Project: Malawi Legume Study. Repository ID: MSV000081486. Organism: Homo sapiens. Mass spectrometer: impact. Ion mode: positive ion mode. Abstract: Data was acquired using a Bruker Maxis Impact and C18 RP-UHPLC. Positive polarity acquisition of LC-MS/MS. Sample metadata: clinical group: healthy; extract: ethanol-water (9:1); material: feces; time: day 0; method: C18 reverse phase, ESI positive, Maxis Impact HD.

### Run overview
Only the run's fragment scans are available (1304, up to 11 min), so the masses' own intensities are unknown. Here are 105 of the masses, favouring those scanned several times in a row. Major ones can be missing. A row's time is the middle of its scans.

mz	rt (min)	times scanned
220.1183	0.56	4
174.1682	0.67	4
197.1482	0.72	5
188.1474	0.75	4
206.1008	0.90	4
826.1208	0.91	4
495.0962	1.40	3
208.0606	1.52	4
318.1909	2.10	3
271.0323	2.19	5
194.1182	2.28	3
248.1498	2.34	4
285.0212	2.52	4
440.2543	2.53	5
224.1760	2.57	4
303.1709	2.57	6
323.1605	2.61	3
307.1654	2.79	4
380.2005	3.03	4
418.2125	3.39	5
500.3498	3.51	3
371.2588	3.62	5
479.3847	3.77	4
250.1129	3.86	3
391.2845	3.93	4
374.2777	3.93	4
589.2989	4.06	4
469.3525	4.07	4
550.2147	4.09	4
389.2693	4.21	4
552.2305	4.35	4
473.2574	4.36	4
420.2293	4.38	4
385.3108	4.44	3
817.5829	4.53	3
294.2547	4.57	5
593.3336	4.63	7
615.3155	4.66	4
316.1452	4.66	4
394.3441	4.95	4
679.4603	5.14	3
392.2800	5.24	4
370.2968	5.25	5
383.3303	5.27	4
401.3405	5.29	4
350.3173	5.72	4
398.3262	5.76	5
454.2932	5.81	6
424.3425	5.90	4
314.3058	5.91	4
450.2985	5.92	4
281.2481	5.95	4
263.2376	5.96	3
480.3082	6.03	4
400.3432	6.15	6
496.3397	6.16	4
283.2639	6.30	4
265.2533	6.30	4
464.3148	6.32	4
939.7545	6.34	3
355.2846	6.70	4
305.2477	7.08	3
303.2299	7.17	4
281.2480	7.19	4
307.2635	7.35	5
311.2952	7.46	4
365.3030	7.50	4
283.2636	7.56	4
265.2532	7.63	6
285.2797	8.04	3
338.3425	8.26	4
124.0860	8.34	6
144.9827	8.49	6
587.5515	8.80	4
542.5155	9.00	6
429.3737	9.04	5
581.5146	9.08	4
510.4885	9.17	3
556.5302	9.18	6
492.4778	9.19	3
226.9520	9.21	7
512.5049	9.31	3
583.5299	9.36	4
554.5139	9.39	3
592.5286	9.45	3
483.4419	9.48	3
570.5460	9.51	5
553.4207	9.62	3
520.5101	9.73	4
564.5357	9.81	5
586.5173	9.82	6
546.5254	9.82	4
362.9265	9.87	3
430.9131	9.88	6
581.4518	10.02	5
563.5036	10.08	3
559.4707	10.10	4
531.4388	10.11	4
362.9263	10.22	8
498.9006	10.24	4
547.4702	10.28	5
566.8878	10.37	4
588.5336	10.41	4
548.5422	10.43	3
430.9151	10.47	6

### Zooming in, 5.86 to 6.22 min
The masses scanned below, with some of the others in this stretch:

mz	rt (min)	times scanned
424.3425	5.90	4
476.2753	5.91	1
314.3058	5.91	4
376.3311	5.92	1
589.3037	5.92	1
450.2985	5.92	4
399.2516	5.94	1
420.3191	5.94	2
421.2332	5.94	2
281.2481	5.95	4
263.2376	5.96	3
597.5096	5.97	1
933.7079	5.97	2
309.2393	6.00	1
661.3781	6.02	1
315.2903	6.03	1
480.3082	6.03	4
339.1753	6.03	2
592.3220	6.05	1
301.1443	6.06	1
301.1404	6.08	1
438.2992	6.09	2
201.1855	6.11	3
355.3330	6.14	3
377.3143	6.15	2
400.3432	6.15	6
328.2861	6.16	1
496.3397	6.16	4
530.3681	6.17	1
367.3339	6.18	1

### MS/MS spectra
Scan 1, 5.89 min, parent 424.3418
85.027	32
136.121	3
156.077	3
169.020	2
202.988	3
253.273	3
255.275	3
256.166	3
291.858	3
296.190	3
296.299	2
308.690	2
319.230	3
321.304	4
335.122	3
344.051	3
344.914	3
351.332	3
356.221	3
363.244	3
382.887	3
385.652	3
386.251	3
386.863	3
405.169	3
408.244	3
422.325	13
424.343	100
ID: Composition C25H46NO4+; not identified further. This scan alone may not settle the call. (p = 0.95)

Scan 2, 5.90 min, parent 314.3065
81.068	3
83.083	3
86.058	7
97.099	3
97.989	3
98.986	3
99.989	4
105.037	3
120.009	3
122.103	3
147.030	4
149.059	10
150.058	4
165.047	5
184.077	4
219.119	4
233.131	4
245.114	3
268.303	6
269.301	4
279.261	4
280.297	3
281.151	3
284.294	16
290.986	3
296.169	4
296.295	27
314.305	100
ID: Losses from the precursor: H2O to 296.295. Best ion formula, uncertain: C19H40NO2+.

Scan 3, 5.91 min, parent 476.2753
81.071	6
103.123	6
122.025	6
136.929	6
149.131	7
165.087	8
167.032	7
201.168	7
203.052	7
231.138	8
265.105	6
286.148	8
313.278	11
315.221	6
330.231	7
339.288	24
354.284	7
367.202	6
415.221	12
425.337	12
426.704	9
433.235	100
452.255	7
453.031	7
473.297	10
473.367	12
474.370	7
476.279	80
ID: Fragments with one fitting formula: 103.123 C5H15N2+. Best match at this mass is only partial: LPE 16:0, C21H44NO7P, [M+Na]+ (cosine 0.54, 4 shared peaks).

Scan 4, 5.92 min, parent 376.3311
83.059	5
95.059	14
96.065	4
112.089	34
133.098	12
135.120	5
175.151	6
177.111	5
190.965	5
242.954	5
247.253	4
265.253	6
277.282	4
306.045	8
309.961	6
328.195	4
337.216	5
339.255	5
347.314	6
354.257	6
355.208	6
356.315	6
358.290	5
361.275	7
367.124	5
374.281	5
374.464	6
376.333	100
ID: Best ion formula, uncertain: C23H42N3O+. This scan alone may not settle the call.

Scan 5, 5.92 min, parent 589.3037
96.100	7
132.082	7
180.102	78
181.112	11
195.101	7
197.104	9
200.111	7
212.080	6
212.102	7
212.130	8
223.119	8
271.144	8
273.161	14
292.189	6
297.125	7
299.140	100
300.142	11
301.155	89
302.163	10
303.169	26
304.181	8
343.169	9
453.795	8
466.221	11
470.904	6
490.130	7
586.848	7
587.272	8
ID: C33H41N4O6+; most likely C33H40N4O6 as [M+H]+. No structure assigned. (p = 0.87). Class: Tetrapyrroles and derivatives. This scan alone may not settle the call.
Ranked candidates for C33H40N4O6 [M+H]+: C=CC1=C(C)C(Cc2[nH]c(Cc3[nH]c(CC4NC(=O)C(C)=C4C=C)c(C)c3CCC(=O)O)c(CCC(=O)O)c2C)NC1=O, p=0.17 | other, p=0.83

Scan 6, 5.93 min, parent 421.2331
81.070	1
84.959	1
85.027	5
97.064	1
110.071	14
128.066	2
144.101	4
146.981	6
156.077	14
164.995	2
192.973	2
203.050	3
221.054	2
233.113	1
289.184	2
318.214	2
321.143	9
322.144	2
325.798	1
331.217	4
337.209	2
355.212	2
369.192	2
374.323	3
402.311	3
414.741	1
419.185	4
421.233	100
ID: [M+Na]+ of C18H39O7P; best candidate, uncertain: Tri(butoxyethyl)phosphate, CCCCOCCOP(=O)(OCCOCCCC)OCCOCCCC.

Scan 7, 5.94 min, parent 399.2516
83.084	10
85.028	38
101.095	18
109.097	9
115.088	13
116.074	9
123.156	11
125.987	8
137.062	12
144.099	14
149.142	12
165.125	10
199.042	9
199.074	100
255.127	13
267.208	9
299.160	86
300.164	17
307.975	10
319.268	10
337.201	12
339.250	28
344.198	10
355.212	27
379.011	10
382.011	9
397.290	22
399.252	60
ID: Appears at about the same time as scan 6, and the two masses fit one molecule, C18H39O7P, as [M+Na]+ there and [M+H]+ here. So this ion is probably C18H40O7P+.

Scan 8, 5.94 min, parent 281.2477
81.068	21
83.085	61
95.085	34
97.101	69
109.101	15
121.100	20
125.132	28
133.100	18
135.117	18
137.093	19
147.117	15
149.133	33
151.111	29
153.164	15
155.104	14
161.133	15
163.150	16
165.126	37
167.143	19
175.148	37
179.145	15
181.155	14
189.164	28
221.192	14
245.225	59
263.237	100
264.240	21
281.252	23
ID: Losses from the precursor: H2O to 263.237. C18H33O2+; most likely C18H32O2 as [M+H]+. No structure assigned. (p = 0.82) Class: Fatty Acyls.

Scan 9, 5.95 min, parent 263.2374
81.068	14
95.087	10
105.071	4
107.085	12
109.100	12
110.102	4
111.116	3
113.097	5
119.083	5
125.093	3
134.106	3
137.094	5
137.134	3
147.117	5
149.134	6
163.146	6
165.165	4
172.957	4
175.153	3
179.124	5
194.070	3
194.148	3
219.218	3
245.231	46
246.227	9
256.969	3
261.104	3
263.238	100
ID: Comes out with scan 8, and the two masses fit one molecule, C18H32O2, as [M+H]+ there and [M+H-H2O]+ here. Going by this scan only: Fragments with one fitting formula: 147.117 C11H15+, 111.116 C8H15+, 107.085 C8H11+.

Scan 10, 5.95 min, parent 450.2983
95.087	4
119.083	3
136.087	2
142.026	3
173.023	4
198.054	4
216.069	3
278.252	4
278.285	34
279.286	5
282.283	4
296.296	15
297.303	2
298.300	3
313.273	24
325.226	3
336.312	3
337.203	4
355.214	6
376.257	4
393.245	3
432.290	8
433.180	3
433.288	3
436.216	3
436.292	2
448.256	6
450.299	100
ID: Fragments: 313.273 C19H37O3+, 142.026 C2H9NO4P+. Best ion formula, uncertain: C22H45NO6P+.

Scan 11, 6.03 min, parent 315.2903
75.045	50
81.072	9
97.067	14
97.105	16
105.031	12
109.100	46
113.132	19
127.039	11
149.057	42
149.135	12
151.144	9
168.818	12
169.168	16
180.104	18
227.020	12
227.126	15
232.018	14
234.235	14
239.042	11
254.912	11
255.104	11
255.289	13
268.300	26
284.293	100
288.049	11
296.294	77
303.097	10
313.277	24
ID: Fragments with one fitting formula: 113.132 C8H17+, 75.045 C3H7O2+.

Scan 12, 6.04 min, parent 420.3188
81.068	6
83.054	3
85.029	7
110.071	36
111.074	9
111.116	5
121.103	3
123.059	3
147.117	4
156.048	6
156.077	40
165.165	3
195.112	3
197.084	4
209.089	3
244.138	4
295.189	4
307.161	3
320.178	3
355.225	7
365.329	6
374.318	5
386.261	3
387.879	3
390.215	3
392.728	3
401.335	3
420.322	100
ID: Fragments with one fitting formula: 147.117 C11H15+, 111.116 C8H15+, 110.071 C5H8N3+. Commonly read as 110.071 (histidine immonium), though other structures fit.

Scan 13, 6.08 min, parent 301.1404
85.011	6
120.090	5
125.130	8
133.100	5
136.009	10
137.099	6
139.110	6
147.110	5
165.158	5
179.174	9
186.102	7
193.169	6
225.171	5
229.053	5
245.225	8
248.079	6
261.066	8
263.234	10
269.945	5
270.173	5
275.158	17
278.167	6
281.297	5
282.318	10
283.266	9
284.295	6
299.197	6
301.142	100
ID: Best ion formula, uncertain: C16H22NaO4+. This scan alone may not settle the call.

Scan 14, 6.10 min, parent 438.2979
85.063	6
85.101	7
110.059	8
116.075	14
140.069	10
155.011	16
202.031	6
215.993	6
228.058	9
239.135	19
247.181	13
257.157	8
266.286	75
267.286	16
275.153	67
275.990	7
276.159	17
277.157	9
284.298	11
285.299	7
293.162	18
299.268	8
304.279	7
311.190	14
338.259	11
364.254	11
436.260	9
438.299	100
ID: Best ion formula, uncertain: C23H45KNO4+. This ion alone may not settle the call.

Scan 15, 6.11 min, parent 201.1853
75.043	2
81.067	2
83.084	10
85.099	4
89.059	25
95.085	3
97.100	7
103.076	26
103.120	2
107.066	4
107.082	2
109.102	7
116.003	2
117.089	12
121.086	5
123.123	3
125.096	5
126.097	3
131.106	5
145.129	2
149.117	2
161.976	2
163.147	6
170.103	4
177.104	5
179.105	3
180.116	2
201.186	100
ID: Composition C12H25O2+; not identified further. This scan alone may not settle the call.

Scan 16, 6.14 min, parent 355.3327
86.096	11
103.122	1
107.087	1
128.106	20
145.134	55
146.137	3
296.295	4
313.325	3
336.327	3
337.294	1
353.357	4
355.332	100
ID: C21H43N2O2+; most likely C21H42N2O2 as [M+H]+. No structure assigned. (p = 0.97). Class: Carboximidic acids and derivatives.
Ranked candidates for C21H42N2O2 [M+H]+: CCCCCCCCCCCCCC(=O)NCCCCCNC(C)=O (in silico), p=0.20 | other, p=0.80

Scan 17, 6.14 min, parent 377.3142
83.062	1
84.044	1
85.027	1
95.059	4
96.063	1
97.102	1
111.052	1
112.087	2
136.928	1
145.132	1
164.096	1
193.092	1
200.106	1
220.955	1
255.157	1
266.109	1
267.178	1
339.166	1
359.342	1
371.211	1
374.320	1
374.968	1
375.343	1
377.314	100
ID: Appears at about the same time as scan 16, and the two masses fit one molecule, C21H42N2O2, as [M+H]+ there and [M+Na]+ here. That would make the ion C21H42N2NaO2+.

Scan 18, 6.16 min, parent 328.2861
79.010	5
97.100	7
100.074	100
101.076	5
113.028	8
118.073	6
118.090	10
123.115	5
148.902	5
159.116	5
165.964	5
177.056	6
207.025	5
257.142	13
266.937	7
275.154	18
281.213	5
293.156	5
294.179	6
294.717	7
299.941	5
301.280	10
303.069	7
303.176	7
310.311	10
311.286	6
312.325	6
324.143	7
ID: Composition C19H38NO3+; not identified further. This scan alone may not settle the call.

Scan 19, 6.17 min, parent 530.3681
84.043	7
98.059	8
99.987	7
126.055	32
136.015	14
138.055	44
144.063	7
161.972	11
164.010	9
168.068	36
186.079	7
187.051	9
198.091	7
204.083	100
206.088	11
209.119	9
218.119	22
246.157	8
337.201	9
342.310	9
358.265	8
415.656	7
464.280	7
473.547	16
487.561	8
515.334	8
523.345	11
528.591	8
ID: Assigned ions: 138.055 C7H8NO2+, 126.055 C6H8NO2+. Best ion formula, uncertain: C28H52NO8+. Some main peaks are unassigned, so the spectrum may be mixed.

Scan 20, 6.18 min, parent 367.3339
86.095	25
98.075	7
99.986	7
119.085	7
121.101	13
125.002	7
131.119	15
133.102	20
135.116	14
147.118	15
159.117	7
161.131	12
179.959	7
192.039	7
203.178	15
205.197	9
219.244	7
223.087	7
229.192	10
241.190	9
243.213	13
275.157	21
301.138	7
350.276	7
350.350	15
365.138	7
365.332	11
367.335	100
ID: Fragments with one fitting formula: 159.117 C12H15+, 135.116 C10H15+, 121.101 C9H13+, 119.085 C9H11+.

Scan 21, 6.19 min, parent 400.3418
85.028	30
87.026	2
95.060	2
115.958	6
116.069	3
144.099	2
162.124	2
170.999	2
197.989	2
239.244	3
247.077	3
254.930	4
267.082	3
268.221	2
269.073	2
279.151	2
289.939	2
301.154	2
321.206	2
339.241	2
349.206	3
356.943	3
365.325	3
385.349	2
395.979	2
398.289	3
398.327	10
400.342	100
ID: Composition C23H46NO4+; not identified further. (p = 0.95) Class: Fatty Acyls.

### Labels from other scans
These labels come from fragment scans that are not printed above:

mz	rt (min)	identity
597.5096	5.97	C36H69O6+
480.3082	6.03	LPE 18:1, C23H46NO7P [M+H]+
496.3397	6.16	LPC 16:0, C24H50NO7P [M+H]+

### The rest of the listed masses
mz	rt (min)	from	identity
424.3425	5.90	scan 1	probably C25H46NO4+
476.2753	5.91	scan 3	unlabelled
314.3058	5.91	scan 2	tentatively C19H40NO2+
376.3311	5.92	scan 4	tentatively C23H42N3O+
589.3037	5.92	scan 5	probably C33H40N4O6 [M+H]+
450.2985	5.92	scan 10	tentatively C22H45NO6P+
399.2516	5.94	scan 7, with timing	probably [M+H]+ of the molecule that gives 421.2332 (tentatively Tri(butoxyethyl)phosphate), usually a lab contaminant
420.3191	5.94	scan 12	unlabelled
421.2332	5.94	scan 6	tentatively Tri(butoxyethyl)phosphate, C18H39O7P [M+Na]+, usually a lab contaminant
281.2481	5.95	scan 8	probably C18H32O2 [M+H]+
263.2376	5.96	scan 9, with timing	probably [M+H-H2O]+ of the molecule that gives 281.2481 (C18H32O2)
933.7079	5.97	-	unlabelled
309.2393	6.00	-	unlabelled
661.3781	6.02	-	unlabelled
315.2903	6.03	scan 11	unlabelled
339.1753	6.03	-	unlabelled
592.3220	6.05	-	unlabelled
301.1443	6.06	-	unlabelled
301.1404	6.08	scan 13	tentatively C16H22NaO4+
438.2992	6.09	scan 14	tentatively C23H45KNO4+
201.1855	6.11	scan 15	probably C12H25O2+
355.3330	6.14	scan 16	probably C21H42N2O2 [M+H]+
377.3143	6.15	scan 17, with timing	probably [M+Na]+ of the molecule that gives 355.3330 (C21H42N2O2)
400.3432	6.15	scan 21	C23H46NO4+
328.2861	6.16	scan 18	probably C19H38NO3+
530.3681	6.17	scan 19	tentatively C28H52NO8+ (the spectrum may be mixed)
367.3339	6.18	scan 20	unlabelled

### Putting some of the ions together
- At 5.94 min, 2 masses probably come from one molecule, tentatively Tri(butoxyethyl)phosphate (C18H39O7P), usually a lab contaminant: 421.2332 [M+Na]+ and 399.2516 [M+H]+.
- At 5.95 min, 2 masses probably come from one molecule, C18H32O2: 281.2481 [M+H]+ and 263.2376 [M+H-H2O]+.
- At 6.14 min, 2 masses probably come from one molecule, C21H42N2O2: 355.3330 [M+H]+ and 377.3143 [M+Na]+.